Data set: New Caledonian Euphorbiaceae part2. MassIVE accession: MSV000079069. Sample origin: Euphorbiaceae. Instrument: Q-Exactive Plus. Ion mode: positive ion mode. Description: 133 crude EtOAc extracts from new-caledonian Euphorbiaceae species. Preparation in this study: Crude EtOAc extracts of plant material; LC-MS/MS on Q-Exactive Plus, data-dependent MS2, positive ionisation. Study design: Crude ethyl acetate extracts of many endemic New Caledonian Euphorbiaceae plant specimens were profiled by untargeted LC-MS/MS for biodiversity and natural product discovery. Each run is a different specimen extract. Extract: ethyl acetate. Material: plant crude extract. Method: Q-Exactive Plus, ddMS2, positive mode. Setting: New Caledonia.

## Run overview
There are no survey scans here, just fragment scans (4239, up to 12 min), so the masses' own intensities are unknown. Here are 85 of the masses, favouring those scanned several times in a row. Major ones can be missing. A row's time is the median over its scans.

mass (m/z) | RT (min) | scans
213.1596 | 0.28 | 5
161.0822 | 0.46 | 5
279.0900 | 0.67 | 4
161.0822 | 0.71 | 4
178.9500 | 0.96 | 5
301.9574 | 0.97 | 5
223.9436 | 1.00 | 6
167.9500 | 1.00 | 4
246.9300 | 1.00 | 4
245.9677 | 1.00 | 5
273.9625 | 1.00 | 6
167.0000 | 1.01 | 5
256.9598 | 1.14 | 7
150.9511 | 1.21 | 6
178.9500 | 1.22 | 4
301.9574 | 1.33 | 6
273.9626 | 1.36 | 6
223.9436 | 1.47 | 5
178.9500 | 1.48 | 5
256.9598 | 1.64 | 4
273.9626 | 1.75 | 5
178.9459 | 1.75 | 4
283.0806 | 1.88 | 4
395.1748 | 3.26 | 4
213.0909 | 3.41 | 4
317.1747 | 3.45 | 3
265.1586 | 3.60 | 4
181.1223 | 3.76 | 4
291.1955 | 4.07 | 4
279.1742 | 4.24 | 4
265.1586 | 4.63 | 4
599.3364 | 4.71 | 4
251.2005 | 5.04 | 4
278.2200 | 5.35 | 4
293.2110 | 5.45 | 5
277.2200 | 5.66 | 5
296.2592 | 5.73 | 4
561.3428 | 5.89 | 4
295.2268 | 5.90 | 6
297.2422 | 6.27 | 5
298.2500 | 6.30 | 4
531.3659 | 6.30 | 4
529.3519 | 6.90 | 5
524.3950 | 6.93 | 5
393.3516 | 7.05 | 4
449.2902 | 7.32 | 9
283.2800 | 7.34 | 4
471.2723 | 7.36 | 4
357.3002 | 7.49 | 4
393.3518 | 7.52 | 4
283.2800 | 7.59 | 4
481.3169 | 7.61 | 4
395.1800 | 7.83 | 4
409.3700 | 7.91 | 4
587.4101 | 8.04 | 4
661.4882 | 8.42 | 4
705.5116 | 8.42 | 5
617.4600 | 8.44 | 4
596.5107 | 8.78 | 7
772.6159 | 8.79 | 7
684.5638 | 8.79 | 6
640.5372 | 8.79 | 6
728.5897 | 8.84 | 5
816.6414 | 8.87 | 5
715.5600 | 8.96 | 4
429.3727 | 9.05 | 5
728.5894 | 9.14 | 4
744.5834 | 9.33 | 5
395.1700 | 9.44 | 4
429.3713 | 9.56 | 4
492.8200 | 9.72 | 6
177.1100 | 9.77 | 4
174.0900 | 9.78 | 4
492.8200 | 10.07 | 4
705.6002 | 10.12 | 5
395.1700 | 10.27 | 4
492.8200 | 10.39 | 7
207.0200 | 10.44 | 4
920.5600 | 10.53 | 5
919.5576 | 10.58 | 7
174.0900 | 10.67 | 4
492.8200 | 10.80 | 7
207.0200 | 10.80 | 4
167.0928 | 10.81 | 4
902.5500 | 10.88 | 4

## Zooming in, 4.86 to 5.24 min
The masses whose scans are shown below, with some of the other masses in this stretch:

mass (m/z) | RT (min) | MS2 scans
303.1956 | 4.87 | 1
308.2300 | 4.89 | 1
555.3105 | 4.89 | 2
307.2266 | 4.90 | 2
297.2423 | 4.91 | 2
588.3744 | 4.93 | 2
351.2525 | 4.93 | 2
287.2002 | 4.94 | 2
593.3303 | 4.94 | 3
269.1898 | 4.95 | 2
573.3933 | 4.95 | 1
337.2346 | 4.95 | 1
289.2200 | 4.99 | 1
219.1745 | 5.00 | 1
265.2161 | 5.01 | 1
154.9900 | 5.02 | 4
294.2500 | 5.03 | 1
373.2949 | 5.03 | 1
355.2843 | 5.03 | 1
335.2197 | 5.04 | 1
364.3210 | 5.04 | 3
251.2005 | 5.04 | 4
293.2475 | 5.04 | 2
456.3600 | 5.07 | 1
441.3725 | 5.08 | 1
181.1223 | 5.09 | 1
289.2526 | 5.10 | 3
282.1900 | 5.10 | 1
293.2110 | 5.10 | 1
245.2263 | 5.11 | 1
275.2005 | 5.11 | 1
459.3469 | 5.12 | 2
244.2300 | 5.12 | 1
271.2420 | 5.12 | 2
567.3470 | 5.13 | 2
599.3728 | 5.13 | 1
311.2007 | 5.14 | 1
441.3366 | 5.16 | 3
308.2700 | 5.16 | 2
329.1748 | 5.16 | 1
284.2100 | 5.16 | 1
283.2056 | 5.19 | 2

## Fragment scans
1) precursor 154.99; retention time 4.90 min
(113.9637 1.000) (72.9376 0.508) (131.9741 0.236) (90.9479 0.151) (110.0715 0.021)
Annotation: Reads as inorganic or metal-containing ion. (p = 0.80)

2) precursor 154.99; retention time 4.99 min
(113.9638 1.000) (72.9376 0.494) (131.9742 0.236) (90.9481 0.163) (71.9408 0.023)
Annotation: Reads as inorganic or metal-containing ion. (p = 0.80)

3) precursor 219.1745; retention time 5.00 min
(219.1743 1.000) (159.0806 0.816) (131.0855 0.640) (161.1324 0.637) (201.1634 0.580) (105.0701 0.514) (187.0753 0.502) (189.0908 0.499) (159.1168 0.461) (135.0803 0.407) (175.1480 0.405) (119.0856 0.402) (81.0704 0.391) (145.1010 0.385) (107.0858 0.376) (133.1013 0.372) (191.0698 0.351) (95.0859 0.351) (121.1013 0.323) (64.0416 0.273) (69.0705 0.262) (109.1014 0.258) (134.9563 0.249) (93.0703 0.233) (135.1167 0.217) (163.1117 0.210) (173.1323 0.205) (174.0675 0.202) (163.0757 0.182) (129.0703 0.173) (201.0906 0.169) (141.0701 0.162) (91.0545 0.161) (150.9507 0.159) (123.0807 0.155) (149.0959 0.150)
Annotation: Small ions: 173.1323 C13H17+, 163.1117 C11H15O+, 161.1324 C12H17+, 159.1168 C12H15+, 149.0959 C10H13O+, 145.1010 C11H13+, 135.0803 C9H11O+, 131.0855 C10H11+, 123.0807 C8H11O+, 119.0856 C9H11+, 109.1014 C8H13+, 107.0858 C8H11+, 105.0701 C8H9+, 95.0859 C7H11+, 93.0703 C7H9+, 91.0545 C7H7+, 81.0704 C6H9+. Often a marker: 91.0545 (benzyl or tropylium); isomers are possible. No formula scored well. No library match.

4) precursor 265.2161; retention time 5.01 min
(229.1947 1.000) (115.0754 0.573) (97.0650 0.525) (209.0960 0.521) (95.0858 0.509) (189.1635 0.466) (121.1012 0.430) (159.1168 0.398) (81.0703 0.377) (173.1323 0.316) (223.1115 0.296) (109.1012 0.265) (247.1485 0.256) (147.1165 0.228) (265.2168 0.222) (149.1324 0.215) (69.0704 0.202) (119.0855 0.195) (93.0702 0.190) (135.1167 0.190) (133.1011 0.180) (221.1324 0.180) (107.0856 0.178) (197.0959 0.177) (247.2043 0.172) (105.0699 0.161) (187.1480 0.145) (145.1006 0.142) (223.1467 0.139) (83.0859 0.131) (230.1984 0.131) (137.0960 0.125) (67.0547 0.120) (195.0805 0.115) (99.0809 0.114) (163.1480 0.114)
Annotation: Small ions: 163.1480 C12H19+, 149.1324 C11H17+, 137.0960 C9H13O+, 119.0855 C9H11+, 115.0754 C6H11O2+, 109.1012 C8H13+, 107.0856 C8H11+, 105.0699 C8H9+, 99.0809 C6H11O+, 97.0650 C6H9O+, 95.0858 C7H11+, 93.0702 C7H9+, 83.0859 C6H11+, 81.0703 C6H9+, 69.0704 C5H9+, 67.0547 C5H7+. No formula scored well. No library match.

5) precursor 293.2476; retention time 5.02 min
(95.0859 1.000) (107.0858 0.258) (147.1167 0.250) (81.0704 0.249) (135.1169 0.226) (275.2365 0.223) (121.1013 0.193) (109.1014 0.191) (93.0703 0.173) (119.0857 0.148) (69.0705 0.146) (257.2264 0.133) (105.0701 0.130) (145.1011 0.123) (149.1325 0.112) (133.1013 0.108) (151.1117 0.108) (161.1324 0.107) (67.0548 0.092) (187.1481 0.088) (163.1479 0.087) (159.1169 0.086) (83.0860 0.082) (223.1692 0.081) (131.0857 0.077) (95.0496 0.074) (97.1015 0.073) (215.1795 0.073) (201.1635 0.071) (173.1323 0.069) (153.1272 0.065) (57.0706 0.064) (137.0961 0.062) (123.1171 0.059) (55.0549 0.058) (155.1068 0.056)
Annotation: Level 2: Androstane-3,17-diol | C19H32O2 | [M+H]+ | CC12CCC3C(CCC4CC(O)CCC43C)C1CCC2O. Belongs to Steroids and steroid derivatives.
Annotated peaks: m/z 55.0549 C4H7+; m/z 57.0706 C4H9+; m/z 67.0548 C5H7+; m/z 69.0705 C5H9+; m/z 81.0704 C6H9+; m/z 83.0860 C6H11+; m/z 93.0703 C7H9+; m/z 95.0859 C7H11+; m/z 105.0701 C8H9+; m/z 107.0858 C8H11+; m/z 109.1014 C8H13+; m/z 119.0857 C9H11+; m/z 131.0857 C10H11+; m/z 137.0961 C9H13O+; m/z 145.1011 C11H13+; m/z 149.1325 C11H17+; m/z 159.1169 C12H15+; m/z 161.1324 C12H17+; m/z 257.2264 C19H29+; m/z 275.2365 C19H31O+

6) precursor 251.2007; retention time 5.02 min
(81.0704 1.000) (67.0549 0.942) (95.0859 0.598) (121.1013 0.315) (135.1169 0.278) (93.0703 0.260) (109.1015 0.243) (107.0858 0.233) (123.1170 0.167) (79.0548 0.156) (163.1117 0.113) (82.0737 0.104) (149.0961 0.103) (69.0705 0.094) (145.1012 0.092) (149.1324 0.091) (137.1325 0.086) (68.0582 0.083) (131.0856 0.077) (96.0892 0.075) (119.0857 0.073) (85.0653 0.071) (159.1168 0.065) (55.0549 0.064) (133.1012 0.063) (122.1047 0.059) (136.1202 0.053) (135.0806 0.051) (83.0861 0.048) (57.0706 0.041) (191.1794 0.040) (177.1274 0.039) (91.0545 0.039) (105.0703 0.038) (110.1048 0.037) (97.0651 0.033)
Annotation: Small ions: 163.1117 C11H15O+, 149.1324 C11H17+, 149.0961 C10H13O+, 137.1325 C10H17+, 135.0806 C9H11O+, 119.0857 C9H11+, 109.1015 C8H13+, 107.0858 C8H11+, 95.0859 C7H11+, 93.0703 C7H9+, 85.0653 C5H9O+, 81.0704 C6H9+, 79.0548 C6H7+. No formula scored well. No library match.

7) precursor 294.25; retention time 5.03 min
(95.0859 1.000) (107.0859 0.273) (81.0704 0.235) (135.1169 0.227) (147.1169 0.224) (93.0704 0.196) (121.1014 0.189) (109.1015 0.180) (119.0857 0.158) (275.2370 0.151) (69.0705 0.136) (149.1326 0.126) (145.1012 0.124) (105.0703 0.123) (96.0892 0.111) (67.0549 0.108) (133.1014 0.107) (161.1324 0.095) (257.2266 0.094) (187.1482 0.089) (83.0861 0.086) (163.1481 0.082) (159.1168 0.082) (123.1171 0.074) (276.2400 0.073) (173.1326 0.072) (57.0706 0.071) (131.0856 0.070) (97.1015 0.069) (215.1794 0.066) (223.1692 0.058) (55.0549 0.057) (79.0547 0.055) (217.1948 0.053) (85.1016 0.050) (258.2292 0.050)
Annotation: Small ions: 97.1015 C7H13+, 93.0704 C7H9+, 85.1016 C6H13+, 83.0861 C6H11+, 81.0704 C6H9+, 79.0547 C6H7+. No formula scored well. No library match.

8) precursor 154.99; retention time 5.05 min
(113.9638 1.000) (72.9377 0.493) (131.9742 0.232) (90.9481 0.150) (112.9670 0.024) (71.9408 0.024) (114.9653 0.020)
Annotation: Reads as inorganic or metal-containing ion. (p = 0.80)

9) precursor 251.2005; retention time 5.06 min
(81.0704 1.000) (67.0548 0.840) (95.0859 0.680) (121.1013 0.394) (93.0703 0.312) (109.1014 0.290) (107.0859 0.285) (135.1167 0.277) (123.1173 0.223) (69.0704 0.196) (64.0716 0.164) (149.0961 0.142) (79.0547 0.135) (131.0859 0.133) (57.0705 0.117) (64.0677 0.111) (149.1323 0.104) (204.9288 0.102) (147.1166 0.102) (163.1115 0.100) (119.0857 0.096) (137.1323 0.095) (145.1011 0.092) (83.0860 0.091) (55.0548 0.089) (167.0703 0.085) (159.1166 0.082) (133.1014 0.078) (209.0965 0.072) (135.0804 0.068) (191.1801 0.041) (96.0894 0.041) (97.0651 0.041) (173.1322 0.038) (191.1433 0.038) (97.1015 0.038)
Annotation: Small ions: 163.1115 C11H15O+, 149.1323 C11H17+, 149.0961 C10H13O+, 137.1323 C10H17+, 135.0804 C9H11O+, 119.0857 C9H11+, 109.1014 C8H13+, 107.0859 C8H11+, 95.0859 C7H11+, 93.0703 C7H9+, 83.0860 C6H11+, 81.0704 C6H9+, 79.0547 C6H7+, 69.0704 C5H9+. No formula scored well. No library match.

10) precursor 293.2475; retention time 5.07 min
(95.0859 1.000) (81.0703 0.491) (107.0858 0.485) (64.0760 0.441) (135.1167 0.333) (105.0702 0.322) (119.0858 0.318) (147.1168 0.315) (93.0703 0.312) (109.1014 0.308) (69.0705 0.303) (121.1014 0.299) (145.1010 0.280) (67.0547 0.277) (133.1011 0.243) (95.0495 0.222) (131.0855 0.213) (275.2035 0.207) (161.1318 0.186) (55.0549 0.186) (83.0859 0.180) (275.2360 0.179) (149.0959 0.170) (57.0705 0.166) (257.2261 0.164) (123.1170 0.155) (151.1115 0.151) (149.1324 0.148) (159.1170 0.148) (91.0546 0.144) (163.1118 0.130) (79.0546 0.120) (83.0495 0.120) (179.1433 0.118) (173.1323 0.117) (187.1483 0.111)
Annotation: Small ions: 163.1118 C11H15O+, 151.1115 C10H15O+, 149.1324 C11H17+, 149.0959 C10H13O+, 119.0858 C9H11+, 109.1014 C8H13+, 107.0858 C8H11+, 105.0702 C8H9+, 95.0859 C7H11+, 95.0495 C6H7O+, 93.0703 C7H9+, 91.0546 C7H7+, 83.0859 C6H11+, 83.0495 C5H7O+, 81.0703 C6H9+, 79.0546 C6H7+, 67.0547 C5H7+. No formula scored well. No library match.

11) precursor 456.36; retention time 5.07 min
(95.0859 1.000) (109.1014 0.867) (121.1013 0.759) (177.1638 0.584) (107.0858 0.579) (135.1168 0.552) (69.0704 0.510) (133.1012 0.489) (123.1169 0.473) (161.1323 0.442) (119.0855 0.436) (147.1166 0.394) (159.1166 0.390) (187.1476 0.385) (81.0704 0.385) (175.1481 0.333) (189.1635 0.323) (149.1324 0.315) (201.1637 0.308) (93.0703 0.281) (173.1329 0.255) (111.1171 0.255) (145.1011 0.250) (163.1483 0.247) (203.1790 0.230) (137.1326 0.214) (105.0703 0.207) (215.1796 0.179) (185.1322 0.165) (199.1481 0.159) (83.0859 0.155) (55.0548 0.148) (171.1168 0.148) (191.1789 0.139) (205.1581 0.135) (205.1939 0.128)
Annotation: Small ions: 173.1329 C13H17+, 171.1168 C13H15+, 163.1483 C12H19+, 161.1323 C12H17+, 159.1166 C12H15+, 149.1324 C11H17+, 145.1011 C11H13+, 137.1326 C10H17+, 119.0855 C9H11+, 111.1171 C8H15+, 109.1014 C8H13+, 107.0858 C8H11+, 105.0703 C8H9+, 95.0859 C7H11+, 93.0703 C7H9+, 83.0859 C6H11+, 81.0704 C6H9+, 69.0704 C5H9+. No formula scored well. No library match.

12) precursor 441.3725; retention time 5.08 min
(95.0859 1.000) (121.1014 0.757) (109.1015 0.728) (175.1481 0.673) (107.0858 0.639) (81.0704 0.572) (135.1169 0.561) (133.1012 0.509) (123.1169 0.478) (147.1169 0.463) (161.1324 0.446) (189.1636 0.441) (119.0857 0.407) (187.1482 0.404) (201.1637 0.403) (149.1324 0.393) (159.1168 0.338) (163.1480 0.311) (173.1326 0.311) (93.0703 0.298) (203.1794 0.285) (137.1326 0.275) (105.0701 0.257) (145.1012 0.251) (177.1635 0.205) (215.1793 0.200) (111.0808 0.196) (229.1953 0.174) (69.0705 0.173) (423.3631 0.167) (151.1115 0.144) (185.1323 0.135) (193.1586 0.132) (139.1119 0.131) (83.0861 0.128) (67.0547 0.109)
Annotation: C30H48O2, seen as [M+H]+. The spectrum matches 22-Hydoxy-2-hopen-1-one, CC(C)(O)C1CCC2(C)C1CCC1(C)C2CCC2C3(C)C(=O)C=CC(C)(C)C3CCC21C (MSI level 2). Could also be Soyaspongenol C (CC1(C)C=CC2(C)CCC3(C)C(=CCC4C5(C)CCC(O)C(C)(CO)C5CCC43C)C2C1).
Annotated peaks: m/z 67.0547 C5H7+; m/z 69.0705 C5H9+; m/z 81.0704 C6H9+; m/z 83.0861 C6H11+; m/z 93.0703 C7H9+; m/z 95.0859 C7H11+; m/z 105.0701 C8H9+; m/z 107.0858 C8H11+; m/z 109.1015 C8H13+; m/z 119.0857 C9H11+; m/z 137.1326 C10H17+; m/z 145.1012 C11H13+; m/z 149.1324 C11H17+; m/z 151.1115 C10H15O+; m/z 159.1168 C12H15+; m/z 161.1324 C12H17+; m/z 163.1480 C12H19+; m/z 173.1326 C13H17+; m/z 175.1481 C13H19+; m/z 177.1635 C13H21+; m/z 187.1482 C14H19+; m/z 189.1636 C14H21+; m/z 201.1637 C15H21+; m/z 203.1794 C15H23+; m/z 215.1793 C16H23+; m/z 423.3631 C30H47O+

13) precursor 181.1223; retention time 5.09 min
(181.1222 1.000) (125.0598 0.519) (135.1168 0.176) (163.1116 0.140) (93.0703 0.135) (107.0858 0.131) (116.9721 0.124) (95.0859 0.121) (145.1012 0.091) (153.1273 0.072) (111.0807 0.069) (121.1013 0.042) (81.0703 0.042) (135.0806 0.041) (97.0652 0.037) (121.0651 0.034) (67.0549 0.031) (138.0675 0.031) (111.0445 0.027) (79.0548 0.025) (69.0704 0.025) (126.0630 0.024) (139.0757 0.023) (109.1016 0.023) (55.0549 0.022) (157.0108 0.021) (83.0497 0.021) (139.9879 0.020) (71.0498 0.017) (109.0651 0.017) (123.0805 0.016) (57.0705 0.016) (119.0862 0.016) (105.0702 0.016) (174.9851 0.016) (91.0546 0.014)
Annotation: Tentative: Dihydroactinidiolide (C11H16O2, [M+H]+), CC1(C)CCCC2(C)OC(=O)C=C12, or a close isomer. Class: Organoheterocyclic compounds > Benzofurans.
Annotated peaks: m/z 55.0549 C4H7+; m/z 57.0705 C4H9+; m/z 67.0549 C5H7+; m/z 69.0704 C5H9+; m/z 79.0548 C6H7+; m/z 81.0703 C6H9+; m/z 91.0546 C7H7+; m/z 93.0703 C7H9+; m/z 95.0859 C7H11+; m/z 97.0652 C6H9O+; m/z 105.0702 C8H9+; m/z 107.0858 C8H11+; m/z 109.1016 C8H13+; m/z 111.0445 C6H7O2+; m/z 119.0862 C9H11+; m/z 121.0651 C8H9O+; m/z 123.0805 C8H11O+; m/z 125.0598 C7H9O2+; m/z 139.0757 C8H11O2+; m/z 145.1012 C11H13+; m/z 153.1273 C10H17O+; m/z 163.1116 C11H15O+; m/z 181.1222 precursor

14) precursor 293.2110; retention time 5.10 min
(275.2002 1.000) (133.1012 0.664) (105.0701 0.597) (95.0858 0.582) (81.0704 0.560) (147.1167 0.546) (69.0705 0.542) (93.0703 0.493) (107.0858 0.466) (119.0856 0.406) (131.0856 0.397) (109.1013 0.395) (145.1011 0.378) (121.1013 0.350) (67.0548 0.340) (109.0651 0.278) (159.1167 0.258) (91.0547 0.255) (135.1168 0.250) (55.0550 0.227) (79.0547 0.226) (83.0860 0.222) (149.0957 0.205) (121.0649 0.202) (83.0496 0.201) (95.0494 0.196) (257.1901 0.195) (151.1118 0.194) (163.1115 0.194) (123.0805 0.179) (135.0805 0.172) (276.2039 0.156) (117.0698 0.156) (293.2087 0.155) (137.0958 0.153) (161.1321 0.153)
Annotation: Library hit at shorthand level: FA 18:2;O3 | C18H32O5 | [M+H-2H2O]+. Class: fatty acid.
Annotated peaks: m/z 55.0550 C4H7+; m/z 67.0548 C5H7+; m/z 69.0705 C5H9+; m/z 79.0547 C6H7+; m/z 81.0704 C6H9+; m/z 83.0860 C6H11+; m/z 91.0547 C7H7+; m/z 93.0703 C7H9+; m/z 95.0494 C6H7O+; m/z 95.0858 C7H11+; m/z 105.0701 C8H9+; m/z 107.0858 C8H11+; m/z 109.0651 C7H9O+; m/z 109.1013 C8H13+; m/z 117.0698 C9H9+; m/z 119.0856 C9H11+; m/z 121.0649 C8H9O+; m/z 123.0805 C8H11O+; m/z 131.0856 C10H11+; m/z 135.0805 C9H11O+; m/z 137.0958 C9H13O+; m/z 145.1011 C11H13+; m/z 149.0957 C10H13O+; m/z 151.1118 C10H15O+; m/z 159.1167 C12H15+; m/z 161.1321 C12H17+; m/z 163.1115 C11H15O+; m/z 257.1901 C18H25O+; m/z 275.2002 C18H27O2+; m/z 293.2087 precursor

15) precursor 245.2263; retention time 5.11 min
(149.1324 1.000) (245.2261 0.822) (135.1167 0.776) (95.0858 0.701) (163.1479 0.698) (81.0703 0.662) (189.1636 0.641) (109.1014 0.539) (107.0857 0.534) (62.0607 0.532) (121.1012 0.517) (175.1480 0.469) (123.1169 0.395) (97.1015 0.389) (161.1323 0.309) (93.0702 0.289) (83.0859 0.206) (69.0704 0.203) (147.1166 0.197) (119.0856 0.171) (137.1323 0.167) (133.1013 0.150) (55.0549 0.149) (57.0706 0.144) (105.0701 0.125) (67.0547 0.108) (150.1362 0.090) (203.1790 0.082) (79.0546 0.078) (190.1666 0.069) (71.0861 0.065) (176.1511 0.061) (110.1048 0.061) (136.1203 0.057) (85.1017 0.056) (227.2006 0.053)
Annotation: Small ions: 163.1479 C12H19+, 161.1323 C12H17+, 149.1324 C11H17+, 137.1323 C10H17+, 119.0856 C9H11+, 109.1014 C8H13+, 107.0857 C8H11+, 105.0701 C8H9+, 97.1015 C7H13+, 95.0858 C7H11+, 93.0702 C7H9+, 85.1017 C6H13+, 83.0859 C6H11+, 81.0703 C6H9+, 79.0546 C6H7+, 71.0861 C5H11+, 69.0704 C5H9+, 67.0547 C5H7+. No formula scored well. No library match.

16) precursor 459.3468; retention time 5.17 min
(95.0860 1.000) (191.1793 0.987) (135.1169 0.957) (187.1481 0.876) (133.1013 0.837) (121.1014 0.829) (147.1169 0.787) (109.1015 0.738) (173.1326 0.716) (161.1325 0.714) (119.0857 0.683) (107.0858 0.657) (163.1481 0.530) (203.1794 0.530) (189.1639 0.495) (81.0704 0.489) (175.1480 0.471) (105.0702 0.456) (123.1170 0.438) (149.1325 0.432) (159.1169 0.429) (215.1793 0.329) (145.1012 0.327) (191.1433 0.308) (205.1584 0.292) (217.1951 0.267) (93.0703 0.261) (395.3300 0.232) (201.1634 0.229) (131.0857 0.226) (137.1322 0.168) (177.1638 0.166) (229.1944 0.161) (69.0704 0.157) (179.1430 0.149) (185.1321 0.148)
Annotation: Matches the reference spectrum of Platanic acid. Formula C29H46O4, ion [M+H]+, structure CC(=O)C1CCC2(C(=O)O)CCC3(C)C(CCC4C5(C)CCC(O)C(C)(C)C5CCC43C)C12. Belongs to Lipids and lipid-like molecules / Steroids and steroid derivatives.
Annotated peaks: m/z 81.0704 C6H9+; m/z 93.0703 C7H9+; m/z 95.0860 C7H11+; m/z 105.0702 C8H9+; m/z 107.0858 C8H11+; m/z 109.1015 C8H13+; m/z 119.0857 C9H11+; m/z 131.0857 C10H11+; m/z 137.1322 C10H17+; m/z 145.1012 C11H13+; m/z 149.1325 C11H17+; m/z 159.1169 C12H15+; m/z 161.1325 C12H17+; m/z 163.1481 C12H19+; m/z 173.1326 C13H17+; m/z 175.1480 C13H19+; m/z 177.1638 C13H21+; m/z 185.1321 C14H17+; m/z 187.1481 C14H19+; m/z 189.1639 C14H21+; m/z 191.1433 C13H19O+; m/z 191.1793 C14H23+; m/z 201.1634 C15H21+; m/z 203.1794 C15H23+; m/z 205.1584 C14H21O+; m/z 215.1793 C16H23+; m/z 217.1951 C16H25+

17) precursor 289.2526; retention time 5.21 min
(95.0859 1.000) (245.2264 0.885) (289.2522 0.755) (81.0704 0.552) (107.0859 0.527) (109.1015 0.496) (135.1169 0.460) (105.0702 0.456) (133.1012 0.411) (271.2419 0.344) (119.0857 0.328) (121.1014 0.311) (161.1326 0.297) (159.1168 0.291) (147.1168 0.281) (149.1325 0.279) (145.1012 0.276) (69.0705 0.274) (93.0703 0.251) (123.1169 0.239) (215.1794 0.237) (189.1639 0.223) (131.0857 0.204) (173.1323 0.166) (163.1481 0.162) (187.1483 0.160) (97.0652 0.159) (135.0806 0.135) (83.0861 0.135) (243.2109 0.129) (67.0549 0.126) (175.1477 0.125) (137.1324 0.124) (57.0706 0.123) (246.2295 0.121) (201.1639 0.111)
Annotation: FA 20:3, C20H34O2, [M+H-H2O]+ (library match). Double-bond position and branching are not determined. Belongs to fatty acid.
Annotated peaks: m/z 57.0706 C4H9+; m/z 67.0549 C5H7+; m/z 69.0705 C5H9+; m/z 81.0704 C6H9+; m/z 83.0861 C6H11+; m/z 93.0703 C7H9+; m/z 95.0859 C7H11+; m/z 97.0652 C6H9O+; m/z 105.0702 C8H9+; m/z 107.0859 C8H11+; m/z 109.1015 C8H13+; m/z 119.0857 C9H11+; m/z 131.0857 C10H11+; m/z 137.1324 C10H17+; m/z 145.1012 C11H13+; m/z 149.1325 C11H17+; m/z 159.1168 C12H15+; m/z 161.1326 C12H17+; m/z 163.1481 C12H19+; m/z 173.1323 C13H17+; m/z 175.1477 C13H19+; m/z 187.1483 C14H19+; m/z 189.1639 C14H21+; m/z 201.1639 C15H21+; m/z 215.1794 C16H23+; m/z 243.2109 C18H27+; m/z 245.2264 C18H29+; m/z 271.2419 C20H31+; m/z 289.2522 precursor

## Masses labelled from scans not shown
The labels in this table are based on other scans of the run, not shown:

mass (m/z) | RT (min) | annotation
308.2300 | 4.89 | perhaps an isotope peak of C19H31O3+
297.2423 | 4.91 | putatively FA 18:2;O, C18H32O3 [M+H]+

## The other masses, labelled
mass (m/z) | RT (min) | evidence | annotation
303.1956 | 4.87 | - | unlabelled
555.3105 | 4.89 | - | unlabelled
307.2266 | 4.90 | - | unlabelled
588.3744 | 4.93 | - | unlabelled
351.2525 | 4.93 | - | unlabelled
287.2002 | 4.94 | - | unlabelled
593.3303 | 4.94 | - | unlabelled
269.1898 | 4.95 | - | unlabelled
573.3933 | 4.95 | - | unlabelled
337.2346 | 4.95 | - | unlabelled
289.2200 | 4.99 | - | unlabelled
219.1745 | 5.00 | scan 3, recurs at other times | unlabelled (perhaps background, or a peak's tail)
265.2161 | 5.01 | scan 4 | unlabelled
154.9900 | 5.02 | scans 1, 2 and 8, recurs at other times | probably an inorganic or metal-containing ion (perhaps background, or a peak's tail)
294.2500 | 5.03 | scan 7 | unlabelled
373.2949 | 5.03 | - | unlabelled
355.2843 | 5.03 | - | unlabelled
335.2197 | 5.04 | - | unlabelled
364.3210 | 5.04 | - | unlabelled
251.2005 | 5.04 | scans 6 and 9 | unlabelled
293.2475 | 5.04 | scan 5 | putatively Androstane-3,17-diol, C19H32O2 [M+H]+
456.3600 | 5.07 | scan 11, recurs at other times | unlabelled (perhaps background, or a peak's tail)
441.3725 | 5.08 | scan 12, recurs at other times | putatively 22-Hydoxy-2-hopen-1-one or an isomer, C30H48O2 [M+H]+ (perhaps background, or a peak's tail)
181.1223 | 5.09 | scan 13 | tentatively Dihydroactinidiolide or an isomer, C11H16O2 [M+H]+
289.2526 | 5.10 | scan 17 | putatively FA 20:3, C20H34O2 [M+H-H2O]+
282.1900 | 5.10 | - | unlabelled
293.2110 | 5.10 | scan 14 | putatively FA 18:2;O3, C18H32O5 [M+H-2H2O]+
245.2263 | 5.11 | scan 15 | unlabelled
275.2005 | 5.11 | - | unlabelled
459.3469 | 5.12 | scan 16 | putatively Platanic acid, C29H46O4 [M+H]+
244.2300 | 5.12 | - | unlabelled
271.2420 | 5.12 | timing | probably [M+H-2H2O]+ of the molecule that gives 289.2526 (putatively FA 20:3)
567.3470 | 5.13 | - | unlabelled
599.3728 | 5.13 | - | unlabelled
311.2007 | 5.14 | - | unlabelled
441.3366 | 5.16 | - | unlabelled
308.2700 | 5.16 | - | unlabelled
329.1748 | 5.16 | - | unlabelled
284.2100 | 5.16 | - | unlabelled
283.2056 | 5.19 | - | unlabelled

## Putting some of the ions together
- At 5.10 min, 2 masses probably come from one molecule, putatively FA 20:3 (C20H34O2): 289.2526 [M+H-H2O]+ and 271.2420 [M+H-2H2O]+.